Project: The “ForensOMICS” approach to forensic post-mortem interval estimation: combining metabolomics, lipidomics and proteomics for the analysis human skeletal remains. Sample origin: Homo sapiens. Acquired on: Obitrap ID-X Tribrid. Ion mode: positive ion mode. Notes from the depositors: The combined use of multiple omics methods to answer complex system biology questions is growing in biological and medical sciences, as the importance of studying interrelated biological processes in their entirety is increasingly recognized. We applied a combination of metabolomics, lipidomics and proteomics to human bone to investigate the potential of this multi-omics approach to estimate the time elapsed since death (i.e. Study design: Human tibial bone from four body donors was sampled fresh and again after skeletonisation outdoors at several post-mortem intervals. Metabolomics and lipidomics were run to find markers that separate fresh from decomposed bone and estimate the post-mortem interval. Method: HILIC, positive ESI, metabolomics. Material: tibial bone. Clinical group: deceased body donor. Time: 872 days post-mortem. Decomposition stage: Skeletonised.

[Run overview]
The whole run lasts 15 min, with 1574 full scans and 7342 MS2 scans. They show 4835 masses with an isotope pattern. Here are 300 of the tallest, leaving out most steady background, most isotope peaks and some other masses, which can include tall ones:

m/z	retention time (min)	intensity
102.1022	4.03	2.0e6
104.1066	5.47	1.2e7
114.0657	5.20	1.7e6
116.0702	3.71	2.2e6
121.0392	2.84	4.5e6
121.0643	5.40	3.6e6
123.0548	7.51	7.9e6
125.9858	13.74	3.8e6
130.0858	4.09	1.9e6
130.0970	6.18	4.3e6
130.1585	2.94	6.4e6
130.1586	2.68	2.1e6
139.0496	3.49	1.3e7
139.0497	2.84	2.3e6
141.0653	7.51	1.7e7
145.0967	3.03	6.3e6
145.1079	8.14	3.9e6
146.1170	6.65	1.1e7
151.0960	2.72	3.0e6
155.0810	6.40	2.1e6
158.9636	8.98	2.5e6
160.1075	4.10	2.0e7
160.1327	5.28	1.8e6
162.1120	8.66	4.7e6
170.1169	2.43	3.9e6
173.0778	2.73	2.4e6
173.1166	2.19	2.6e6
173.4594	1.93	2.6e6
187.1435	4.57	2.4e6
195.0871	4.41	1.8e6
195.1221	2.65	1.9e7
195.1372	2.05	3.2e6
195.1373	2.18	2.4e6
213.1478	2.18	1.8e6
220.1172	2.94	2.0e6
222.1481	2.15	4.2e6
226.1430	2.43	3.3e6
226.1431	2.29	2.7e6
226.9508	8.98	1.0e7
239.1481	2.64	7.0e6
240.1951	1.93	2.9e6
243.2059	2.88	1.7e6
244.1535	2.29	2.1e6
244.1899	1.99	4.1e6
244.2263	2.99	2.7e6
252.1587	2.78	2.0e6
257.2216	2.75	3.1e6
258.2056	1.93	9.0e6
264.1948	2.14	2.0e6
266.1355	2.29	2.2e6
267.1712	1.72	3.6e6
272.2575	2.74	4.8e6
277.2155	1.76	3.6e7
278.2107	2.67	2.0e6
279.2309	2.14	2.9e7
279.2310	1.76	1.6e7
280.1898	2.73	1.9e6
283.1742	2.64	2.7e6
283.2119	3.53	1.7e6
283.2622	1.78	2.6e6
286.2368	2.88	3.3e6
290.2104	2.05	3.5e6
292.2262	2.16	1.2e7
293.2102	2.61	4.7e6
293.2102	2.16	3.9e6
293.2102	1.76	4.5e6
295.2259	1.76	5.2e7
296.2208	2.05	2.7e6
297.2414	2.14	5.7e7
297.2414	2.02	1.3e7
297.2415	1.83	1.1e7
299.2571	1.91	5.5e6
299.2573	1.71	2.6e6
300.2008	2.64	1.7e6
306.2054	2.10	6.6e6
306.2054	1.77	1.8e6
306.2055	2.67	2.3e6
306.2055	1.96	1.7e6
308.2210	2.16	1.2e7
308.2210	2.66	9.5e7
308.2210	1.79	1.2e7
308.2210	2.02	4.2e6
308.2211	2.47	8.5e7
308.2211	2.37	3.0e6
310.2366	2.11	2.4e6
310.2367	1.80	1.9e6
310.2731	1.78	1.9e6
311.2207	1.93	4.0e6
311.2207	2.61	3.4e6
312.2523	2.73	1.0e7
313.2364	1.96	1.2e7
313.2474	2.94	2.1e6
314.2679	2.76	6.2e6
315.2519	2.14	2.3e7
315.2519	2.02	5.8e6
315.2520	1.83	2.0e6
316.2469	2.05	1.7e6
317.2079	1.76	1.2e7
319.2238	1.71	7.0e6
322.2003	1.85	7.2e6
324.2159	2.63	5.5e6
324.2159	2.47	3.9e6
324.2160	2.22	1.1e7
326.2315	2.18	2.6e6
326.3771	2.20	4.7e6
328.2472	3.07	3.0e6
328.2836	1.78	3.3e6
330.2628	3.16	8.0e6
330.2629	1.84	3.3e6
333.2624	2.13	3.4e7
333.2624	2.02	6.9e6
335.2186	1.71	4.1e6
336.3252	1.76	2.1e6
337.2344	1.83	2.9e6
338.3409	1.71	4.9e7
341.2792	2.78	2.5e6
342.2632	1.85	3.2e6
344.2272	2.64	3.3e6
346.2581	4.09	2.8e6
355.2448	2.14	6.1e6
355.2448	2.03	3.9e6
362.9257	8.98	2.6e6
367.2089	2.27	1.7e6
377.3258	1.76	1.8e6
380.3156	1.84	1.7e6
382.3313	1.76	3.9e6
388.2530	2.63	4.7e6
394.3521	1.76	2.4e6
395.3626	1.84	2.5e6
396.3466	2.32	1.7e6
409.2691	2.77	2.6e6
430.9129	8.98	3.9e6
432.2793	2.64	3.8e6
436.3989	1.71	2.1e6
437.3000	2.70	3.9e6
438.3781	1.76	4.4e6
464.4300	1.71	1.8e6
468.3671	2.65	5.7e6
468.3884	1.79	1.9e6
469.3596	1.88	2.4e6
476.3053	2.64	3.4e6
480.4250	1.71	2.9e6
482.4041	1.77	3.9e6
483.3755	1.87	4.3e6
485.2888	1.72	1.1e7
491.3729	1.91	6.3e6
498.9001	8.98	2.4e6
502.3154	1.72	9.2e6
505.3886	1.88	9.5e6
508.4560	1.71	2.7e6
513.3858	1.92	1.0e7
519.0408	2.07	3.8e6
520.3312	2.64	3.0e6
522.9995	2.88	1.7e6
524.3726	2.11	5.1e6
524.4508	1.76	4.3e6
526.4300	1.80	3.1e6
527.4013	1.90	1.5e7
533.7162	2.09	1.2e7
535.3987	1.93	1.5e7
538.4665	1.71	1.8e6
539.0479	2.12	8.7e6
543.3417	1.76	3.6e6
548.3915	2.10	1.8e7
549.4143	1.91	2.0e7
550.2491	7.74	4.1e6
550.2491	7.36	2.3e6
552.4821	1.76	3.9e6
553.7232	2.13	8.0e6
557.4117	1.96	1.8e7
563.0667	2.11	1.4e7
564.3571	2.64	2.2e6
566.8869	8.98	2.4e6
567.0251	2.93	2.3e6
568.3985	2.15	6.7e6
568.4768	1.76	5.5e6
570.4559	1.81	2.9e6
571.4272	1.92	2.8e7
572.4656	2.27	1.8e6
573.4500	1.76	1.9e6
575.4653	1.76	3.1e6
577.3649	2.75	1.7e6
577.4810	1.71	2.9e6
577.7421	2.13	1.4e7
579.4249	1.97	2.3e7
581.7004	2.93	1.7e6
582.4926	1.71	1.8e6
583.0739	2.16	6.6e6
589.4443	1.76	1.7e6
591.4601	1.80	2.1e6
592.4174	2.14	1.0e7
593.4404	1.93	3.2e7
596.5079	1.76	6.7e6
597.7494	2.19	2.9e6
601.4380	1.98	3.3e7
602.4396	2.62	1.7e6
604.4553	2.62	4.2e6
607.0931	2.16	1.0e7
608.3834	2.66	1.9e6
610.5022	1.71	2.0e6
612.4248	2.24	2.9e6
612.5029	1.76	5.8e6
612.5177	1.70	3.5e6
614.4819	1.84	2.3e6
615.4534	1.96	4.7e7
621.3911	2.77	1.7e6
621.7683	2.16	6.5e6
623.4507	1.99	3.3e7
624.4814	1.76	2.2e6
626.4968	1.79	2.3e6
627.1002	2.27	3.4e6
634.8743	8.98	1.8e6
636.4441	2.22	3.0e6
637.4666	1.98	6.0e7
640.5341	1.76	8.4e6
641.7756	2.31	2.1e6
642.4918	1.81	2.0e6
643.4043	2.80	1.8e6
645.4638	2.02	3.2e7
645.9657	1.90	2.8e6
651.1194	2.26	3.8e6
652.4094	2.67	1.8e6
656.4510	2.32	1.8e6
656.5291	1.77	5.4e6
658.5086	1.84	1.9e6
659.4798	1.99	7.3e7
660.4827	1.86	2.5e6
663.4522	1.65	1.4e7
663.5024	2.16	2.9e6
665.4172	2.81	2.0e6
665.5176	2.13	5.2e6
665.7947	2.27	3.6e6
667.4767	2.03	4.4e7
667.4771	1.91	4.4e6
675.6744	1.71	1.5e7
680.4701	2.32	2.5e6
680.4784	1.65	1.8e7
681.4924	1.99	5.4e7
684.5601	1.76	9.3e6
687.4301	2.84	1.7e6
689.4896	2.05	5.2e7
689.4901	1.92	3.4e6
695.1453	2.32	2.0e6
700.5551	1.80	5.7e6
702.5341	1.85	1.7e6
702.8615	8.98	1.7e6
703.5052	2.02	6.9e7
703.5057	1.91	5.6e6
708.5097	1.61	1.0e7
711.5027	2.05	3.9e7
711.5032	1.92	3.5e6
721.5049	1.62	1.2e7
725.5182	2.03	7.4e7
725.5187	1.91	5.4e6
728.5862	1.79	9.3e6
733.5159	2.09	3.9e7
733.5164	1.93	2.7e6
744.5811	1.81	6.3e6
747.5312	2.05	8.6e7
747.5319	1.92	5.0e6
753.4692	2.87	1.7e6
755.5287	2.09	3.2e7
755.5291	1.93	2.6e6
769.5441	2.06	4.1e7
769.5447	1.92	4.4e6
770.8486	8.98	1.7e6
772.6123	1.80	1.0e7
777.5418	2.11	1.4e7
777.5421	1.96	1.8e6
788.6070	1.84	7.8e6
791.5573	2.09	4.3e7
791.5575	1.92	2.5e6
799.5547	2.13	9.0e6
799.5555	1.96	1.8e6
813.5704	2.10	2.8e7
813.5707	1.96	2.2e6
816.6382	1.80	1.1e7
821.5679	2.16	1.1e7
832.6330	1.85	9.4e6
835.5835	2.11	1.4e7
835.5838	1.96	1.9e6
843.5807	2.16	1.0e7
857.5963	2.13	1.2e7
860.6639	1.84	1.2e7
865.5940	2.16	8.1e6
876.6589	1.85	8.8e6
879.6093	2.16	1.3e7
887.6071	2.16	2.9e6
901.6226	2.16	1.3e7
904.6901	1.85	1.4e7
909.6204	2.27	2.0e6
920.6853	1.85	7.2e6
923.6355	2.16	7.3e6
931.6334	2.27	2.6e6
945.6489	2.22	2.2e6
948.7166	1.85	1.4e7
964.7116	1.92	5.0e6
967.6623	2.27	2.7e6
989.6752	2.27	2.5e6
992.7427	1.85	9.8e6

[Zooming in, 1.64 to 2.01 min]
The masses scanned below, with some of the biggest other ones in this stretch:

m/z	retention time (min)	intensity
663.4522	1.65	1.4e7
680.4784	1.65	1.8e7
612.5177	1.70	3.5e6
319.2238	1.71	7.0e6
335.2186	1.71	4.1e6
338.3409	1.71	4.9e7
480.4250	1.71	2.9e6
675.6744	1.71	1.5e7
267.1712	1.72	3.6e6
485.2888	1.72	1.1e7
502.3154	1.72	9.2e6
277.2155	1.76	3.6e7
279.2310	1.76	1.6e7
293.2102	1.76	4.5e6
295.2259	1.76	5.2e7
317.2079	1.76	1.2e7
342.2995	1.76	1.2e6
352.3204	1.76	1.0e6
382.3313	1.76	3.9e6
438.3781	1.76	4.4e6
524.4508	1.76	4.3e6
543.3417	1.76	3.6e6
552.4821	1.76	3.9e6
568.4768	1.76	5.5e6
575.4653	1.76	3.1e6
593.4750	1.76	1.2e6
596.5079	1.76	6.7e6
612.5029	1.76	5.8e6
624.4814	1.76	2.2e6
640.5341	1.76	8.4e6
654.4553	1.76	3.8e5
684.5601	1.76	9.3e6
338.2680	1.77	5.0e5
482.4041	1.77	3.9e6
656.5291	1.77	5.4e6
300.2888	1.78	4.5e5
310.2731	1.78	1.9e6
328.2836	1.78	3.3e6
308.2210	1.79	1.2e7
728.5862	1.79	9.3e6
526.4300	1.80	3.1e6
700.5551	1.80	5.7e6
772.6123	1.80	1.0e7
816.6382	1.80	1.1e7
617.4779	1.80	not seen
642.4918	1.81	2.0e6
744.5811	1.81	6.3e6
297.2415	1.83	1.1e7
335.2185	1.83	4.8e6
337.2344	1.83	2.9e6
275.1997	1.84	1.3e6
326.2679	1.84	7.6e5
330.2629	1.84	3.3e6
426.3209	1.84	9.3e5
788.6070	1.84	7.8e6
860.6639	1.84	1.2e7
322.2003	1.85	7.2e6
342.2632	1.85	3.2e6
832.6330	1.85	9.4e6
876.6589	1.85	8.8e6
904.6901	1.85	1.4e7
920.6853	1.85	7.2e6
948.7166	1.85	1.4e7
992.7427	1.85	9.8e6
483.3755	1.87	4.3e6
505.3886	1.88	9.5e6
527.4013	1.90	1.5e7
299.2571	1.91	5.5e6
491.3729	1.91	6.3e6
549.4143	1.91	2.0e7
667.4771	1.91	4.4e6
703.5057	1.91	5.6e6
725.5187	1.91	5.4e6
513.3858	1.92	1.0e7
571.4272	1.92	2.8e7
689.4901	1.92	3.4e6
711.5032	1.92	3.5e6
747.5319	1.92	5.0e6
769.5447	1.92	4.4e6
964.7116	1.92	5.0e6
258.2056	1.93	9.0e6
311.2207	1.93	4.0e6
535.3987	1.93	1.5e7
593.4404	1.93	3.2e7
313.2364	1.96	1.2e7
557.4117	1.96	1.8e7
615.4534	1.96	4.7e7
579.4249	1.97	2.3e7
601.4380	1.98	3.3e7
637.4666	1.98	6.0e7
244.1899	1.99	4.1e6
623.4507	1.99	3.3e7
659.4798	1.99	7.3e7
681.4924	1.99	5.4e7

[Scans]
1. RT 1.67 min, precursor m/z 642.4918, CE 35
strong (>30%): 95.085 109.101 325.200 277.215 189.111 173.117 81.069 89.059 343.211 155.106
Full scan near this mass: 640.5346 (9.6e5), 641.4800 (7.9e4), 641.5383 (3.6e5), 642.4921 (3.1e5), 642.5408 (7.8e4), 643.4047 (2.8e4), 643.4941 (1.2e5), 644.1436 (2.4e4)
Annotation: Best ion formula, uncertain: C36H68NO8+. (p = 0.70).
Assigned peaks:
- 81.069 = C6H9+
- 95.085 = C7H11+
- 109.101 = C8H13+
- 155.106 = C9H15O2+
- 173.117 = C9H17O3+
- 189.111 = C9H17O4+
- 277.215 = C18H29O2+
- 325.200 = C18H29O5+
- 343.211 = C18H31O6+

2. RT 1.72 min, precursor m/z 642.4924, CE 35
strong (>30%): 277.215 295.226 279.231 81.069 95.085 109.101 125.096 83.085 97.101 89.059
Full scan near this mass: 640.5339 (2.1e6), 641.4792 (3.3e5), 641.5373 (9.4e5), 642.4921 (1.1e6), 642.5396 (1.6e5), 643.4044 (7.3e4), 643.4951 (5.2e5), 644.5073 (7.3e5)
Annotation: Best ion formula, uncertain: C36H68NO8+. (p = 0.81).
Assigned peaks:
- 81.069 = C6H9+
- 83.085 = C6H11+
- 95.085 = C7H11+
- 97.101 = C7H13+
- 109.101 = C8H13+
- 125.096 = C8H13O+
- 277.215 = C18H29O2+
- 279.231 = C18H31O2+
- 295.226 = C18H31O3+

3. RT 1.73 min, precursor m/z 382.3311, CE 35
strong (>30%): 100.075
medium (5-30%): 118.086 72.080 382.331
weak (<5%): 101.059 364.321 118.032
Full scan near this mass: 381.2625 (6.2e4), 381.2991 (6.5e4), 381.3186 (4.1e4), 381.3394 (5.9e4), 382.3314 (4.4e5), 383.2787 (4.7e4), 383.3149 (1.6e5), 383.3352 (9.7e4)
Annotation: A weak lead: FA 18:1 amide of valine, C23H43NO3, [M+H]+. (p = 0.55).
Assigned peaks:
- 72.080 = C4H10N+
- 100.075 = C5H10NO+
- 101.059 = C5H9O2+
- 118.086 = C5H12NO2+
- 382.331 = precursor

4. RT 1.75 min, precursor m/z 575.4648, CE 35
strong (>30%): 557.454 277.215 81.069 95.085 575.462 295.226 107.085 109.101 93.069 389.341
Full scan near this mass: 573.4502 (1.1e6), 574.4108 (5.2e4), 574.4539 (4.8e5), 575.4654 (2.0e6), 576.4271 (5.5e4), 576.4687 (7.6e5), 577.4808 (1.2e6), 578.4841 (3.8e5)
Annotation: Best ion formula, uncertain: C36H63O5+. (p = 0.78).
Assigned peaks:
- 81.069 = C6H9+
- 93.069 = C7H9+
- 95.085 = C7H11+
- 107.085 = C8H11+
- 109.101 = C8H13+
- 277.215 = C18H29O2+
- 295.226 = C18H31O3+
- 389.341 = C26H45O2+
- 557.454 = C36H61O4+ (loss of H2O)
- 575.462 = precursor

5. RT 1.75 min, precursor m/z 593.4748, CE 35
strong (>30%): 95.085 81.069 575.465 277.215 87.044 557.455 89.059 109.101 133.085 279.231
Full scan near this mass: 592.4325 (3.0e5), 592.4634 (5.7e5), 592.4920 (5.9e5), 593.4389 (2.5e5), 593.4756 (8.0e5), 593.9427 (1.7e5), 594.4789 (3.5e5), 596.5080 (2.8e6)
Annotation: Best ion formula, uncertain: C36H65O6+. (p = 0.78).
Assigned peaks:
- 81.069 = C6H9+
- 87.044 = C4H7O2+
- 95.085 = C7H11+
- 109.101 = C8H13+
- 277.215 = C18H29O2+
- 279.231 = C18H31O2+
- 557.455 = C36H61O4+ (loss of 2 H2O)
- 575.465 = C36H63O5+ (loss of H2O)

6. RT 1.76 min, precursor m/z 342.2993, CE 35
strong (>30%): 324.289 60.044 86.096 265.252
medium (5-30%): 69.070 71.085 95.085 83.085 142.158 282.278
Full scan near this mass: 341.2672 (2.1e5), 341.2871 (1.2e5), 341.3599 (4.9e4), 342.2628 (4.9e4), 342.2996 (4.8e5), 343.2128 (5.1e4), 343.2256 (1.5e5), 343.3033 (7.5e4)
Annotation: Likely formula C20H39NO3 ([M+H]+, ion C20H40NO3+). (p = 0.93).
Assigned peaks:
- 60.044 = C2H6NO+
- 69.070 = C5H9+
- 71.085 = C5H11+
- 83.085 = C6H11+
- 86.096 = C5H12N+
- 95.085 = C7H11+
- 142.158 = C9H20N+
- 265.252 = C18H33O+ (loss of C2H7NO2)
- 282.278 = C18H36NO+ (loss of C2H4O2)
- 324.289 = C20H38NO2+ (loss of H2O)

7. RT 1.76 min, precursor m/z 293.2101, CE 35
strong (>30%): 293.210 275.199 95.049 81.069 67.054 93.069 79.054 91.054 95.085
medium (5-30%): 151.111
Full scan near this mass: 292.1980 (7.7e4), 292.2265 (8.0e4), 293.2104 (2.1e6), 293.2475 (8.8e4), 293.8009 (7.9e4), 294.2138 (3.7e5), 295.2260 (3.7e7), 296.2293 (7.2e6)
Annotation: The ion is C18H29O3+. (p = 1.00). Likely class: Fatty Acyls.
Assigned peaks:
- 67.054 = C5H7+
- 79.054 = C6H7+
- 81.069 = C6H9+
- 91.054 = C7H7+
- 93.069 = C7H9+
- 95.049 = C6H7O+
- 95.085 = C7H11+
- 151.111 = C10H15O+
- 275.199 = C18H27O2+ (loss of H2O)
- 293.210 = precursor

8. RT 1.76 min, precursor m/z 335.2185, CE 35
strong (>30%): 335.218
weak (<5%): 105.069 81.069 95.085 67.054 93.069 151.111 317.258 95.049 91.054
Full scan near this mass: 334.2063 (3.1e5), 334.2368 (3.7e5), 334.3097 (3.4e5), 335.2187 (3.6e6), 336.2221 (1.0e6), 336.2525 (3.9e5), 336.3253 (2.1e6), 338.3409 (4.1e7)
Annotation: Likely formula C18H32O4 ([M+Na]+, ion C18H32NaO4+). This ion alone may not settle the call. (p = 0.86).
Assigned peaks:
- 67.054 = C5H7+
- 81.069 = C6H9+
- 91.054 = C7H7+
- 93.069 = C7H9+
- 95.049 = C6H7O+
- 95.085 = C7H11+
- 105.069 = C8H9+
- 151.111 = C10H15O+
- 335.218 = precursor

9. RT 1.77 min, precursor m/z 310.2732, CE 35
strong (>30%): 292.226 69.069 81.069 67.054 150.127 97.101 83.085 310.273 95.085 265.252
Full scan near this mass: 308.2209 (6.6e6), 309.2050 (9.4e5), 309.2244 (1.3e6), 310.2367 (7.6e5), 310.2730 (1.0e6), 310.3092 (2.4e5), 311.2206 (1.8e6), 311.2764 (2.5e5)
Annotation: Best ion formula, uncertain: C19H36NO2+. (p = 0.81) The spectrum may be mixed.
Assigned peaks:
- 67.054 = C5H7+
- 69.069 = C5H9+
- 81.069 = C6H9+
- 83.085 = C6H11+
- 95.085 = C7H11+
- 97.101 = C7H13+
- 150.127 = C10H16N+
- 265.252 = C18H33O+ (loss of CH3NO)
- 310.273 = precursor

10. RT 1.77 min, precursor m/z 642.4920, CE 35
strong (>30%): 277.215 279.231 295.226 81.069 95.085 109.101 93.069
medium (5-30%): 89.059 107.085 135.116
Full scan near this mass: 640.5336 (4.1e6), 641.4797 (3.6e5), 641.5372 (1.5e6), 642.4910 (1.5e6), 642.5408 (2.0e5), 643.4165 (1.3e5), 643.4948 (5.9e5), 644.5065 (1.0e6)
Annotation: Best ion formula, uncertain: C36H68NO8+. (p = 0.81).
Assigned peaks:
- 81.069 = C6H9+
- 93.069 = C7H9+
- 95.085 = C7H11+
- 107.085 = C8H11+
- 109.101 = C8H13+
- 135.116 = C10H15+
- 277.215 = C18H29O2+
- 279.231 = C18H31O2+
- 295.226 = C18H31O3+

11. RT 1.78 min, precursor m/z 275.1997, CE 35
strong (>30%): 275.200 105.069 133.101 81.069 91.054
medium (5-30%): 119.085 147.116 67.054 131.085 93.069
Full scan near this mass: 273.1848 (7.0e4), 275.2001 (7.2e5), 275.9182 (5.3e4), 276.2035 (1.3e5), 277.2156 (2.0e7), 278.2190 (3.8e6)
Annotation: Comes out with scan 7, and the two masses fit one molecule, C18H28O3, as [M+H]+ there and [M+H-H2O]+ here. That would make the ion C18H27O2+.
Assigned peaks:
- 67.054 = C5H7+
- 81.069 = C6H9+
- 91.054 = C7H7+
- 93.069 = C7H9+
- 105.069 = C8H9+
- 119.085 = C9H11+
- 131.085 = C10H11+
- 133.101 = C10H13+
- 147.116 = C11H15+
- 275.200 = precursor

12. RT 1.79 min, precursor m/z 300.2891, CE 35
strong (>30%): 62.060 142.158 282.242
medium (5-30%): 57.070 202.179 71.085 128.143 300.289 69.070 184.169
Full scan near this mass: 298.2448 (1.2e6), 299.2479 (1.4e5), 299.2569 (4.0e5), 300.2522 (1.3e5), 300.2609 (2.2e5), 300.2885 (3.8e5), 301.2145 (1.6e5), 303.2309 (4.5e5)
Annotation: N-acylethanolamine; NAE 16:0; C18H37NO2; [M+H]+.
Assigned peaks:
- 57.070 = C4H9+
- 62.060 = C2H8NO+
- 69.070 = C5H9+
- 71.085 = C5H11+
- 128.143 = C8H18N+
- 142.158 = C9H20N+
- 184.169 = C11H22NO+
- 202.179 = C11H24NO2+ (loss of C7H14)
- 300.289 = precursor

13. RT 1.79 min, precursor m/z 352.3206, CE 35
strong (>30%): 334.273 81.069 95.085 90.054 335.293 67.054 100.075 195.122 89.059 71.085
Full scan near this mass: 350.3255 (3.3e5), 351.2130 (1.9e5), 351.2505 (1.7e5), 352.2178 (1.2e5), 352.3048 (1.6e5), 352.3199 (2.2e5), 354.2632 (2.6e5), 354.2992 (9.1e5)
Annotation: The ion is C22H42NO2+. This scan alone may not settle the call. (p = 0.90) The spectrum may be mixed.
Assigned peaks:
- 67.054 = C5H7+
- 71.085 = C5H11+
- 81.069 = C6H9+
- 95.085 = C7H11+
- 335.293 = C22H39O2+ (loss of NH3)

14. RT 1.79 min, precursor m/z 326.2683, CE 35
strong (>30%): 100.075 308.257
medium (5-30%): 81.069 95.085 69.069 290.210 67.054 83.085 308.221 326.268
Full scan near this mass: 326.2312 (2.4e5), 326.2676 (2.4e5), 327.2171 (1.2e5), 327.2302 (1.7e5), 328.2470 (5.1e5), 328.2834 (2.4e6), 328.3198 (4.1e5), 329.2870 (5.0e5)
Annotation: The ion is C19H36NO3+. (p = 0.99).
Assigned peaks:
- 67.054 = C5H7+
- 69.069 = C5H9+
- 81.069 = C6H9+
- 83.085 = C6H11+
- 95.085 = C7H11+
- 100.075 = C5H10NO+
- 308.257 = C19H34NO2+ (loss of H2O)
- 326.268 = precursor

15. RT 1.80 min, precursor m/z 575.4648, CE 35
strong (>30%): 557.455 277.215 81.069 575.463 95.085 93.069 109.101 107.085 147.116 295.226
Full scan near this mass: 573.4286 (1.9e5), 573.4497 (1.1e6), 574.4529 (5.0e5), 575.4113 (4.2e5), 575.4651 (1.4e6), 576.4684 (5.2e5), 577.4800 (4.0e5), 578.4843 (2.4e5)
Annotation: Best ion formula, uncertain: C36H63O5+. (p = 0.78).
Assigned peaks:
- 81.069 = C6H9+
- 93.069 = C7H9+
- 95.085 = C7H11+
- 107.085 = C8H11+
- 109.101 = C8H13+
- 147.116 = C11H15+
- 277.215 = C18H29O2+
- 295.226 = C18H31O3+
- 557.455 = C36H61O4+ (loss of H2O)
- 575.463 = precursor

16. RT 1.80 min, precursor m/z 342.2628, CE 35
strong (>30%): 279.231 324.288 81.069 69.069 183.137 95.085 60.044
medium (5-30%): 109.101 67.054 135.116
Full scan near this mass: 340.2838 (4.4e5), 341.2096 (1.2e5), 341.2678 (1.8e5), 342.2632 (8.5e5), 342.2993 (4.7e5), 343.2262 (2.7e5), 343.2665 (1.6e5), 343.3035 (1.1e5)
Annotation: Best ion formula, uncertain: C19H36NO4+. (p = 0.78).
Assigned peaks:
- 60.044 = C2H6NO+
- 67.054 = C5H7+
- 69.069 = C5H9+
- 81.069 = C6H9+
- 95.085 = C7H11+
- 109.101 = C8H13+
- 135.116 = C10H15+
- 183.137 = C11H19O2+
- 279.231 = C18H31O2+ (loss of CH5NO2)

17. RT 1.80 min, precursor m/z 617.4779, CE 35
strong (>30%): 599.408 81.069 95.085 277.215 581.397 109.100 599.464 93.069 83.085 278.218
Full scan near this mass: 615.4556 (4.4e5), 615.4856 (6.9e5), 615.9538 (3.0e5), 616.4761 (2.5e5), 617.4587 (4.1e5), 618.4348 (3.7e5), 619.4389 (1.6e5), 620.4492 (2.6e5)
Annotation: Best ion formula, uncertain: C38H65O6+. This scan alone may not settle the call. (p = 0.70).
Assigned peaks:
- 81.069 = C6H9+
- 83.085 = C6H11+
- 93.069 = C7H9+
- 95.085 = C7H11+
- 109.100 = C8H13+
- 277.215 = C18H29O2+
- 599.464 = C38H63O5+ (loss of H2O)

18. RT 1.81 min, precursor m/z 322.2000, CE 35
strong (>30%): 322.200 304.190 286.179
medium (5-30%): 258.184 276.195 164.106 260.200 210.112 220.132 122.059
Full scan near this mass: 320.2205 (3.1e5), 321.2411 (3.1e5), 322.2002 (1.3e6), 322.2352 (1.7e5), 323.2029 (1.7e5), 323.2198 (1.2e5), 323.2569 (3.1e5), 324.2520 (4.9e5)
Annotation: Likely formula C18H27NO4 ([M+H]+, ion C18H28NO4+). (p = 0.96).
Assigned peaks:
- 122.059 = C7H8NO+
- 164.106 = C10H14NO+
- 210.112 = C11H16NO3+
- 220.132 = C13H18NO2+
- 258.184 = C17H24NO+ (loss of CH2O2 + H2O)
- 260.200 = C17H26NO+ (loss of CH2O3)
- 276.195 = C17H26NO2+ (loss of CH2O2)
- 286.179 = C18H24NO2+ (loss of 2 H2O)
- 304.190 = C18H26NO3+ (loss of H2O)
- 322.200 = precursor

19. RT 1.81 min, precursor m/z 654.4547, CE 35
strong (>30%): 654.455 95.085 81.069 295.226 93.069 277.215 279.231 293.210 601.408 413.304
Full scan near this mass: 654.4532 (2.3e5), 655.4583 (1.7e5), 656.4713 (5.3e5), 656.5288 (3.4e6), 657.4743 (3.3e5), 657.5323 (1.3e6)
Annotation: Best ion formula, uncertain: C36H64NO9+. (p = 0.63).
Assigned peaks:
- 81.069 = C6H9+
- 93.069 = C7H9+
- 95.085 = C7H11+
- 277.215 = C18H29O2+
- 279.231 = C18H31O2+
- 293.210 = C18H29O3+
- 295.226 = C18H31O3+
- 601.408 = C36H57O7+ (loss of 2 H2O + NH3)
- 654.455 = precursor

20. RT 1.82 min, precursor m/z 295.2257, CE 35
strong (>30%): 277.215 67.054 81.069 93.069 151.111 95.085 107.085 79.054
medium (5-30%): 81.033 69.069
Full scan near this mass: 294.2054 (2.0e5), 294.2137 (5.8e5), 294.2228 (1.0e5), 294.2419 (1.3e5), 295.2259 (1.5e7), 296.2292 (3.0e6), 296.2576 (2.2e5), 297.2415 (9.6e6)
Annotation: The ion is C18H31O3+. (p = 1.00).
Assigned peaks:
- 67.054 = C5H7+
- 69.069 = C5H9+
- 79.054 = C6H7+
- 81.033 = C5H5O+
- 81.069 = C6H9+
- 93.069 = C7H9+
- 95.085 = C7H11+
- 107.085 = C8H11+
- 151.111 = C10H15O+
- 277.215 = C18H29O2+ (loss of H2O)

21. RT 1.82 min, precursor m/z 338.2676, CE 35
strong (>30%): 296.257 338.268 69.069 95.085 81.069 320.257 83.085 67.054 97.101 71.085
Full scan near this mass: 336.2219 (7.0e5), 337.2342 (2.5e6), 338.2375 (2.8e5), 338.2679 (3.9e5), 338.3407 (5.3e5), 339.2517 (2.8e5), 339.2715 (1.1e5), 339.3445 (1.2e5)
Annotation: The ion is C20H36NO3+. (p = 0.99).
Assigned peaks:
- 67.054 = C5H7+
- 69.069 = C5H9+
- 71.085 = C5H11+
- 81.069 = C6H9+
- 83.085 = C6H11+
- 95.085 = C7H11+
- 97.101 = C7H13+
- 296.257 = C18H34NO2+ (loss of C2H2O)
- 320.257 = C20H34NO2+ (loss of H2O)
- 338.268 = precursor

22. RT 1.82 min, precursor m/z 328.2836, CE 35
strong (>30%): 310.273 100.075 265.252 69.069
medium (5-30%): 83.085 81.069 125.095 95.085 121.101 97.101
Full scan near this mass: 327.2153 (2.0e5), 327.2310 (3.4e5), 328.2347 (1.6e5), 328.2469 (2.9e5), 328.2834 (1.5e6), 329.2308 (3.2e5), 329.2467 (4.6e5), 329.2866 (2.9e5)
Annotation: The ion is C19H38NO3+. (p = 1.00).
Assigned peaks:
- 69.069 = C5H9+
- 81.069 = C6H9+
- 83.085 = C6H11+
- 95.085 = C7H11+
- 97.101 = C7H13+
- 100.075 = C5H10NO+
- 121.101 = C9H13+
- 125.095 = C8H13O+
- 265.252 = C18H33O+ (loss of CH5NO2)
- 310.273 = C19H36NO2+ (loss of H2O)

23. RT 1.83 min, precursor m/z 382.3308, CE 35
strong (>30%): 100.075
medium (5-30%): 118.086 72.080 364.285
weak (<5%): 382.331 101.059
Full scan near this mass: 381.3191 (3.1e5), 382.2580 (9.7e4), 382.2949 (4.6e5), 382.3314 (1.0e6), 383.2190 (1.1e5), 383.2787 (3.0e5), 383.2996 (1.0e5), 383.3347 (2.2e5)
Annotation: The ion is C23H44NO3+. (p = 0.99).
Assigned peaks:
- 72.080 = C4H10N+
- 100.075 = C5H10NO+
- 101.059 = C5H9O2+
- 118.086 = C5H12NO2+
- 382.331 = precursor

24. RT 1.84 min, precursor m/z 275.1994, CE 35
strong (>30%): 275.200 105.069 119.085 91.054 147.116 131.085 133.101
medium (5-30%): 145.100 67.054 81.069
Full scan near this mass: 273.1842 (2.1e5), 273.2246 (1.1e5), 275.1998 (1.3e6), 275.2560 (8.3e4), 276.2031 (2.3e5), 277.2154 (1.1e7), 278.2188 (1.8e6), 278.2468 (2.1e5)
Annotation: Comes out with scan 7, and together they fit one molecule, C18H28O3, as [M+H]+ there and [M+H-H2O]+ here. That would make the ion C18H27O2+.
Assigned peaks:
- 67.054 = C5H7+
- 81.069 = C6H9+
- 91.054 = C7H7+
- 105.069 = C8H9+
- 119.085 = C9H11+
- 131.085 = C10H11+
- 133.101 = C10H13+
- 145.100 = C11H13+
- 147.116 = C11H15+
- 275.200 = precursor

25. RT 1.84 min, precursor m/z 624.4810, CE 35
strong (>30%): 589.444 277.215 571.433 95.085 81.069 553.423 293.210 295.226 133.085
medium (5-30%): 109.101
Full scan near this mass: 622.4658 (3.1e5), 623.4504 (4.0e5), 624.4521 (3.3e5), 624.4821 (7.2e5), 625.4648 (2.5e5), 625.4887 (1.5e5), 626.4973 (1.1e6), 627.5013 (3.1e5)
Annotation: Likely formula C36H62O7 ([M+NH4]+, ion C36H66NO7+). (p = 0.91).
Assigned peaks:
- 81.069 = C6H9+
- 95.085 = C7H11+
- 109.101 = C8H13+
- 277.215 = C18H29O2+
- 293.210 = C18H29O3+
- 295.226 = C18H31O3+
- 553.423 = C36H57O4+
- 571.433 = C36H59O5+ (loss of 2 H2O + NH3)
- 589.444 = C36H61O6+ (loss of H2O + NH3)

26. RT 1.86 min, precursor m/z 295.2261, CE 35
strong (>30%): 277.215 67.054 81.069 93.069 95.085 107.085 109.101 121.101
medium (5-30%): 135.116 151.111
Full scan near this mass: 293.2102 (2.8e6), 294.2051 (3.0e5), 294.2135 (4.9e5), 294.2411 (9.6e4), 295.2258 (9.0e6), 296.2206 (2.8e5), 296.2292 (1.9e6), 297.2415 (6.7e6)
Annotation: The ion is C18H31O3+. (p = 1.00).
Assigned peaks:
- 67.054 = C5H7+
- 81.069 = C6H9+
- 93.069 = C7H9+
- 95.085 = C7H11+
- 107.085 = C8H11+
- 109.101 = C8H13+
- 121.101 = C9H13+
- 135.116 = C10H15+
- 151.111 = C10H15O+
- 277.215 = C18H29O2+ (loss of H2O)

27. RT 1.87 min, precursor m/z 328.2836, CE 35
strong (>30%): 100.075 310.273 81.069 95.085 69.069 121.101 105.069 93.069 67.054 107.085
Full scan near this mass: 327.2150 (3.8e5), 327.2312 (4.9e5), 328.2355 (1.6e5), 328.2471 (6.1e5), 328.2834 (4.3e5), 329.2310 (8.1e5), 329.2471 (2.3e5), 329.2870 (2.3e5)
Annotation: Mass differences fit H2O to 310.273. The spectrum may be mixed.

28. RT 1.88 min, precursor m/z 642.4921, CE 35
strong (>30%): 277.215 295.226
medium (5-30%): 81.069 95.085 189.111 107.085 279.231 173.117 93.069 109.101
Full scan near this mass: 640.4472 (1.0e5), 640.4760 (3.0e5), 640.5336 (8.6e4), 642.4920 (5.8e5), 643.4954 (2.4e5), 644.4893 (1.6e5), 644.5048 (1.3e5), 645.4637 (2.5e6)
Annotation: Likely formula C36H64O8 ([M+NH4]+, ion C36H68NO8+). (p = 0.79).
Assigned peaks:
- 81.069 = C6H9+
- 93.069 = C7H9+
- 95.085 = C7H11+
- 107.085 = C8H11+
- 109.101 = C8H13+
- 173.117 = C9H17O3+
- 189.111 = C9H17O4+
- 277.215 = C18H29O2+
- 279.231 = C18H31O2+
- 295.226 = C18H31O3+

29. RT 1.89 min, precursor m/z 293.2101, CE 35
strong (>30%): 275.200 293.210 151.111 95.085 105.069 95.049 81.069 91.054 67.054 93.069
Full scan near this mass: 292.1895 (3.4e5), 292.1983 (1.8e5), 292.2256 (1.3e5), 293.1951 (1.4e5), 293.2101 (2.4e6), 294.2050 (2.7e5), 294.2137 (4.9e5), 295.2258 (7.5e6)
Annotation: The ion is C18H29O3+. (p = 1.00).
Assigned peaks:
- 67.054 = C5H7+
- 81.069 = C6H9+
- 91.054 = C7H7+
- 93.069 = C7H9+
- 95.049 = C6H7O+
- 95.085 = C7H11+
- 105.069 = C8H9+
- 151.111 = C10H15O+
- 275.200 = C18H27O2+ (loss of H2O)
- 293.210 = precursor

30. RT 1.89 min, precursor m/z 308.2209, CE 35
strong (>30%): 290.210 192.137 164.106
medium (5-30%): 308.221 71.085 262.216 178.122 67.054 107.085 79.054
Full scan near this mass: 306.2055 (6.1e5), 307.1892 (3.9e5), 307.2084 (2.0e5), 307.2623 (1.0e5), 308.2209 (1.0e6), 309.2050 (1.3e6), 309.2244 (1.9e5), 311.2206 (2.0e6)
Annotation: The ion is C18H30NO3+. (p = 0.99).
Assigned peaks:
- 67.054 = C5H7+
- 71.085 = C5H11+
- 79.054 = C6H7+
- 107.085 = C8H11+
- 164.106 = C10H14NO+
- 178.122 = C11H16NO+
- 192.137 = C12H18NO+
- 262.216 = C17H28NO+ (loss of CH2O2)
- 290.210 = C18H28NO2+ (loss of H2O)
- 308.221 = precursor

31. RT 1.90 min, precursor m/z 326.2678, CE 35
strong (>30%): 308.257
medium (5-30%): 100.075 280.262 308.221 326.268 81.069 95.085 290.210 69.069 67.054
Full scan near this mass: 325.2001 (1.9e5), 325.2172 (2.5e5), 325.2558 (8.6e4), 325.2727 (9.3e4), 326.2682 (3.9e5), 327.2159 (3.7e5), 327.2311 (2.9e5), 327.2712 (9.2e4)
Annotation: The ion is C19H36NO3+. (p = 0.99).
Assigned peaks:
- 67.054 = C5H7+
- 69.069 = C5H9+
- 81.069 = C6H9+
- 95.085 = C7H11+
- 100.075 = C5H10NO+
- 280.262 = C18H34NO+ (loss of CH2O2)
- 308.257 = C19H34NO2+ (loss of H2O)
- 326.268 = precursor

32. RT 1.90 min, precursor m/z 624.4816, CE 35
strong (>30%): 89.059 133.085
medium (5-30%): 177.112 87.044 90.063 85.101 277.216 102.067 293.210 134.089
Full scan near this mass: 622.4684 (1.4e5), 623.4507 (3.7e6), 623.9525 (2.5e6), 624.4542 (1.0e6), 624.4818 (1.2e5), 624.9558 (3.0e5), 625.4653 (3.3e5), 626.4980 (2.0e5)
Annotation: Likely formula C36H62O7 ([M+NH4]+, ion C36H66NO7+). (p = 0.79) The spectrum may be mixed.
Assigned peaks:
- 85.101 = C6H13+
- 87.044 = C4H7O2+
- 293.210 = C18H29O3+

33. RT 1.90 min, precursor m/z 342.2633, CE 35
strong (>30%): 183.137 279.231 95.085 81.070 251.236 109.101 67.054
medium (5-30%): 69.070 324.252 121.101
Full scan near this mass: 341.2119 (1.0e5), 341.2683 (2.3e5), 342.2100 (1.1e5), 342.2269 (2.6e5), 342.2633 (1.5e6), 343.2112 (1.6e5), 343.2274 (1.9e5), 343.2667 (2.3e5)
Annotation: The ion is C19H36NO4+. (p = 0.99).
Assigned peaks:
- 67.054 = C5H7+
- 69.070 = C5H9+
- 81.070 = C6H9+
- 95.085 = C7H11+
- 109.101 = C8H13+
- 121.101 = C9H13+
- 183.137 = C11H19O2+
- 251.236 = C17H31O+ (loss of C2H5NO3)
- 279.231 = C18H31O2+ (loss of CH5NO2)
- 324.252 = C19H34NO3+ (loss of H2O)

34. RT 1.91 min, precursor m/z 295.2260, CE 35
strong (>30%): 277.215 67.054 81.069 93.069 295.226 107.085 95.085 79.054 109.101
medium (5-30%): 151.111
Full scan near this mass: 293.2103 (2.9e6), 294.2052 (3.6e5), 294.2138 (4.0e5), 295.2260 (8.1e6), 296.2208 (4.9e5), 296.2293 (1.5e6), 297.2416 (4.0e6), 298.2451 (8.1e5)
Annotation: The ion is C18H31O3+. (p = 1.00).
Assigned peaks:
- 67.054 = C5H7+
- 79.054 = C6H7+
- 81.069 = C6H9+
- 93.069 = C7H9+
- 95.085 = C7H11+
- 107.085 = C8H11+
- 109.101 = C8H13+
- 151.111 = C10H15O+
- 277.215 = C18H29O2+ (loss of H2O)
- 295.226 = precursor

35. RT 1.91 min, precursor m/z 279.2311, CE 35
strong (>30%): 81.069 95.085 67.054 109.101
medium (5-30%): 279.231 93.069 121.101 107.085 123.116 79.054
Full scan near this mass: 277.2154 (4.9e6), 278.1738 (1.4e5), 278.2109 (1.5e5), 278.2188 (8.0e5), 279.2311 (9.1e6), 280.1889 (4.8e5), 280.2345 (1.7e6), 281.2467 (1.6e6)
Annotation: The ion is C18H31O2+. (p = 1.00).
Assigned peaks:
- 67.054 = C5H7+
- 79.054 = C6H7+
- 81.069 = C6H9+
- 93.069 = C7H9+
- 95.085 = C7H11+
- 107.085 = C8H11+
- 109.101 = C8H13+
- 121.101 = C9H13+
- 123.116 = C9H15+
- 279.231 = precursor

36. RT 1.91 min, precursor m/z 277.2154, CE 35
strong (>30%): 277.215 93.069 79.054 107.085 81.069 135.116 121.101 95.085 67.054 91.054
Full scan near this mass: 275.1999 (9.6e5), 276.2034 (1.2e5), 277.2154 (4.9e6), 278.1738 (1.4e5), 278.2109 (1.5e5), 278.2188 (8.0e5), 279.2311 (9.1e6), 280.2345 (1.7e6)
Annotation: Elutes with scan 20, and together they fit one molecule, C18H30O3, as [M+H]+ there and [M+H-H2O]+ here. So this ion is probably C18H29O2+.
Assigned peaks:
- 67.054 = C5H7+
- 79.054 = C6H7+
- 81.069 = C6H9+
- 91.054 = C7H7+
- 93.069 = C7H9+
- 95.085 = C7H11+
- 107.085 = C8H11+
- 121.101 = C9H13+
- 135.116 = C10H15+
- 277.215 = precursor

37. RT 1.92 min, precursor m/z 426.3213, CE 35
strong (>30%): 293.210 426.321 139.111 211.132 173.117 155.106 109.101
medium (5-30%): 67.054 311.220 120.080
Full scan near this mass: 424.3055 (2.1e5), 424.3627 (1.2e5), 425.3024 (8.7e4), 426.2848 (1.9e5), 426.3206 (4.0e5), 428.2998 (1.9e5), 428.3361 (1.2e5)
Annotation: Formula candidates: C24H44NO5+, score 0.85. Top candidate: [M+H]+ of C24H43NO5. If C24H44NO5+: fragment formulas: 311.220 C18H31O4+, 293.210 C18H29O3+, 211.132 C12H19O3+, 173.117 C9H17O3+, 155.106 C9H15O2+, 139.111 C9H15O+, 120.080 C8H10N+, 109.101 C8H13+, 67.054 C5H7+.

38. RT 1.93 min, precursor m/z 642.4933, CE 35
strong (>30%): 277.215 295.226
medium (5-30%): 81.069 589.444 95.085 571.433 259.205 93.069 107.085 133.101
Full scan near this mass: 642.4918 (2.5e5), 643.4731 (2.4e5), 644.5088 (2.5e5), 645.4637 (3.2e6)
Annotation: Likely formula C36H64O8 ([M+NH4]+, ion C36H68NO8+). (p = 0.79).
Assigned peaks:
- 81.069 = C6H9+
- 93.069 = C7H9+
- 95.085 = C7H11+
- 107.085 = C8H11+
- 133.101 = C10H13+
- 259.205 = C18H27O+
- 277.215 = C18H29O2+
- 295.226 = C18H31O3+
- 571.433 = C36H59O5+
- 589.444 = C36H61O6+ (loss of 2 H2O + NH3)

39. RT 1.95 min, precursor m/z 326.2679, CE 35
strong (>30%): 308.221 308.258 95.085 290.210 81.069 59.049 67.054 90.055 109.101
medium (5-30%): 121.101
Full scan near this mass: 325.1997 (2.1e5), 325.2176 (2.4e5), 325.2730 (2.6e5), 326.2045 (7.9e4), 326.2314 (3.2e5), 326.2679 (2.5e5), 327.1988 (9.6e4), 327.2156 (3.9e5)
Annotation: The ion is C19H36NO3+. (p = 1.00) The spectrum may be mixed.
Assigned peaks:
- 59.049 = C3H7O+
- 67.054 = C5H7+
- 81.069 = C6H9+
- 90.055 = C3H8NO2+
- 95.085 = C7H11+
- 109.101 = C8H13+
- 121.101 = C9H13+
- 308.258 = C19H34NO2+ (loss of H2O)

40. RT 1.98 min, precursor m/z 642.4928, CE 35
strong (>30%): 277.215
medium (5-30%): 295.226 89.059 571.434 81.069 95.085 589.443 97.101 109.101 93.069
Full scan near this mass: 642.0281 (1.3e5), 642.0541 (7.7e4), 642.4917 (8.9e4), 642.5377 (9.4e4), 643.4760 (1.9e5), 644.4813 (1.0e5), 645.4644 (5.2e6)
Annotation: Likely formula C36H64O8 ([M+NH4]+, ion C36H68NO8+). (p = 0.78) The spectrum may be mixed.
Assigned peaks:
- 81.069 = C6H9+
- 93.069 = C7H9+
- 95.085 = C7H11+
- 97.101 = C7H13+
- 109.101 = C8H13+
- 277.215 = C18H29O2+
- 295.226 = C18H31O3+
- 571.434 = C36H59O5+
- 589.443 = C36H61O6+ (loss of 2 H2O + NH3)

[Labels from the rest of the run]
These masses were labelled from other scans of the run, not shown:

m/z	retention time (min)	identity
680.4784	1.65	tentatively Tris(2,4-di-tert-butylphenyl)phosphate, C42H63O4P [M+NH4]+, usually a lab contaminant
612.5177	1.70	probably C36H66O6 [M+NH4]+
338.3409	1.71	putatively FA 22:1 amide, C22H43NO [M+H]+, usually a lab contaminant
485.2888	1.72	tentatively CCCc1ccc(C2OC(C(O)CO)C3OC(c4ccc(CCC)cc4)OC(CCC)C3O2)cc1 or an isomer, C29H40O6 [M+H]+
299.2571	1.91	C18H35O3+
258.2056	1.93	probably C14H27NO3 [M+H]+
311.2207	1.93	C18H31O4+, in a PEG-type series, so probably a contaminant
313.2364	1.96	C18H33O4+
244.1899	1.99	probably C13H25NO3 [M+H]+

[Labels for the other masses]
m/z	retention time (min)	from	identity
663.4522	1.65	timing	probably [M+H]+ of the molecule that gives 680.4784 (tentatively Tris(2,4-di-tert-butylphenyl)phosphate), usually a lab contaminant
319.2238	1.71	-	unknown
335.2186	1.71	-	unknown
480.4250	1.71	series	probably a PEG-type polymer or detergent, one of a series 44.026 Da apart in neutral mass
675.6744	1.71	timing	probably [2M+H]+ of the molecule that gives 338.3409 (putatively FA 22:1 amide), usually a lab contaminant
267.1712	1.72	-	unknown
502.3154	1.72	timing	probably [M+NH4]+ of the molecule that gives 485.2888 (C29H40O6)
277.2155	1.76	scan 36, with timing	probably [M+H-H2O]+ of the molecule that gives 295.2259 (C18H30O3)
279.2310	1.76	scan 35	C18H31O2+
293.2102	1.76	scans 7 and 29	C18H29O3+
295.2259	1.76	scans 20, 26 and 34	C18H31O3+, which with 317.2079 and 277.2155 fits [M+H]+ of C18H30O3
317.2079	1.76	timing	probably [M+Na]+ of the molecule that gives 295.2259 (C18H30O3)
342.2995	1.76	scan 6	probably C20H39NO3 [M+H]+
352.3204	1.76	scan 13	probably C22H42NO2+ (the spectrum may be mixed)
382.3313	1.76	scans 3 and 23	tentatively FA 18:1 amide of valine, C23H43NO3 [M+H]+
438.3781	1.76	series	probably a PEG-type polymer or detergent, one of a series 44.026 Da apart in neutral mass
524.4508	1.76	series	probably a PEG-type polymer or detergent, one of a series 44.026 Da apart in neutral mass
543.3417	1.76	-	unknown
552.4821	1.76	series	probably a PEG-type polymer or detergent, one of a series 44.026 Da apart in neutral mass
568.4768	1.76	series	probably a PEG-type polymer or detergent, one of a series 44.026 Da apart in neutral mass
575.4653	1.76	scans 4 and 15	tentatively C36H63O5+
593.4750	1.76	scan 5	tentatively C36H65O6+
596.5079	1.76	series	probably a PEG-type polymer or detergent, one of a series 44.026 Da apart in neutral mass
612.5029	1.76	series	probably a PEG-type polymer or detergent, one of a series 44.026 Da apart in neutral mass
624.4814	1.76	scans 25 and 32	probably C36H62O7 [M+NH4]+
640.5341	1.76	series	probably a PEG-type polymer or detergent, one of a series 44.026 Da apart in neutral mass
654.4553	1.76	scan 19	tentatively C36H64NO9+
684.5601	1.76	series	probably a PEG-type polymer or detergent, one of a series 44.026 Da apart in neutral mass
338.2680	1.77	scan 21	C20H36NO3+, in a PEG-type series, so probably a contaminant
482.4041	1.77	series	probably a PEG-type polymer or detergent, one of a series 44.026 Da apart in neutral mass
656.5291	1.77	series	probably a PEG-type polymer or detergent, one of a series 44.026 Da apart in neutral mass
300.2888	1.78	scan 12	NAE 16:0, C18H37NO2 [M+H]+
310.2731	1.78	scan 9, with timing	C19H36NO2+, probably an in-source fragment of the molecule that gives 328.2836 (C19H38NO3+)
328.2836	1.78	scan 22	C19H38NO3+
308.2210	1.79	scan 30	C18H30NO3+
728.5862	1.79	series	probably a PEG-type polymer or detergent, one of a series 44.026 Da apart in neutral mass
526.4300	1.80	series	probably a PEG-type polymer or detergent, one of a series 44.026 Da apart in neutral mass
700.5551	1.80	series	probably a PEG-type polymer or detergent, one of a series 44.026 Da apart in neutral mass
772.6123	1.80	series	probably a PEG-type polymer or detergent, one of a series 44.026 Da apart in neutral mass
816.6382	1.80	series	probably a PEG-type polymer or detergent, one of a series 44.026 Da apart in neutral mass
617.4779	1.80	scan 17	tentatively C38H65O6+ (not in the survey scan, so doubtful)
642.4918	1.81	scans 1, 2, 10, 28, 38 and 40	probably C36H64O8 [M+NH4]+
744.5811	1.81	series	probably a PEG-type polymer or detergent, one of a series 44.026 Da apart in neutral mass
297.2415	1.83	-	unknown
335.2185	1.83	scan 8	probably C18H32O4 [M+Na]+
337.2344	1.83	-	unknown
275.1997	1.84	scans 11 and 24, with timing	C18H27O2+, probably an in-source fragment of the molecule that gives 293.2102 (C18H29O3+)
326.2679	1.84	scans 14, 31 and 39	C19H36NO3+
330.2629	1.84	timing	probably [M+NH4]+ of the molecule that gives 335.2185 (C18H32O4)
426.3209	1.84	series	probably a PEG-type polymer or detergent, one of a series 44.026 Da apart in neutral mass
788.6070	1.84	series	probably a PEG-type polymer or detergent, one of a series 44.026 Da apart in neutral mass
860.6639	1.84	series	probably a PEG-type polymer or detergent, one of a series 44.026 Da apart in neutral mass
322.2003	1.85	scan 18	probably C18H27NO4 [M+H]+
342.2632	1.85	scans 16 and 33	tentatively C19H36NO4+
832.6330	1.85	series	probably a PEG-type polymer or detergent, one of a series 44.026 Da apart in neutral mass
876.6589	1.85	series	probably a PEG-type polymer or detergent, one of a series 44.026 Da apart in neutral mass
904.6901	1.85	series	probably a PEG-type polymer or detergent, one of a series 44.026 Da apart in neutral mass
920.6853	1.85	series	probably a PEG-type polymer or detergent, one of a series 44.026 Da apart in neutral mass
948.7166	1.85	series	probably a PEG-type polymer or detergent, one of a series 44.026 Da apart in neutral mass
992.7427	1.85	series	probably a PEG-type polymer or detergent, one of a series 44.026 Da apart in neutral mass
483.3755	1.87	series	probably a PEG-type polymer or detergent, one of a series 44.026 Da apart in neutral mass
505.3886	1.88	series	probably a PEG-type polymer or detergent, one of a series 44.026 Da apart in neutral mass
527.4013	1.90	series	probably a PEG-type polymer or detergent, one of a series 44.026 Da apart in neutral mass
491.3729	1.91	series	probably a PEG-type polymer or detergent, one of a series 44.026 Da apart in neutral mass
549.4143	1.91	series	probably a PEG-type polymer or detergent, one of a series 44.026 Da apart in neutral mass
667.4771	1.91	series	probably a PEG-type polymer or detergent, one of a series 44.026 Da apart in neutral mass
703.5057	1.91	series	probably a PEG-type polymer or detergent, one of a series 44.026 Da apart in neutral mass
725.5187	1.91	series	probably a PEG-type polymer or detergent, one of a series 44.026 Da apart in neutral mass
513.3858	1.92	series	probably a PEG-type polymer or detergent, one of a series 44.026 Da apart in neutral mass
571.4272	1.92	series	probably a PEG-type polymer or detergent, one of a series 44.026 Da apart in neutral mass
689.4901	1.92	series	probably a PEG-type polymer or detergent, one of a series 44.026 Da apart in neutral mass
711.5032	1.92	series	probably a PEG-type polymer or detergent, one of a series 44.026 Da apart in neutral mass
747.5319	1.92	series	probably a PEG-type polymer or detergent, one of a series 44.026 Da apart in neutral mass
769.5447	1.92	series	probably a PEG-type polymer or detergent, one of a series 44.026 Da apart in neutral mass
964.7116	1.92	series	probably a PEG-type polymer or detergent, one of a series 44.026 Da apart in neutral mass
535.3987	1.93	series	probably a PEG-type polymer or detergent, one of a series 44.026 Da apart in neutral mass
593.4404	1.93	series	probably a PEG-type polymer or detergent, one of a series 44.026 Da apart in neutral mass
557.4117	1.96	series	probably a PEG-type polymer or detergent, one of a series 44.026 Da apart in neutral mass
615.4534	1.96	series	probably a PEG-type polymer or detergent, one of a series 44.026 Da apart in neutral mass
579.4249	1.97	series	probably a PEG-type polymer or detergent, one of a series 44.026 Da apart in neutral mass
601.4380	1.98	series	probably a PEG-type polymer or detergent, one of a series 44.026 Da apart in neutral mass
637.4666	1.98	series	probably a PEG-type polymer or detergent, one of a series 44.026 Da apart in neutral mass
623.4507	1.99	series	probably a PEG-type polymer or detergent, one of a series 44.026 Da apart in neutral mass
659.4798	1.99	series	probably a PEG-type polymer or detergent, one of a series 44.026 Da apart in neutral mass
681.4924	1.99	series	probably a PEG-type polymer or detergent, one of a series 44.026 Da apart in neutral mass

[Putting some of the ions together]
- At 1.65 min, 2 masses probably come from one molecule, tentatively Tris(2,4-di-tert-butylphenyl)phosphate (C42H63O4P), usually a lab contaminant: 680.4784 [M+NH4]+ and 663.4522 [M+H]+.
- At 1.71 min, 2 masses probably come from one molecule, putatively FA 22:1 amide (C22H43NO), usually a lab contaminant: 338.3409 [M+H]+ and 675.6744 [2M+H]+.
- At 1.72 min, 2 masses probably come from one molecule, tentatively CCCc1ccc(C2OC(C(O)CO)C3OC(c4ccc(CCC)cc4)OC(CCC)C3O2)cc1 or an isomer (C29H40O6): 485.2888 [M+H]+ and 502.3154 [M+NH4]+.
- At 1.76 min, 3 masses probably come from one molecule, C18H30O3: 295.2259 [M+H]+, 317.2079 [M+Na]+ and 277.2155 [M+H-H2O]+.
- At 1.83 min, 2 masses probably come from one molecule, C18H32O4: 335.2185 [M+Na]+ and 330.2629 [M+NH4]+.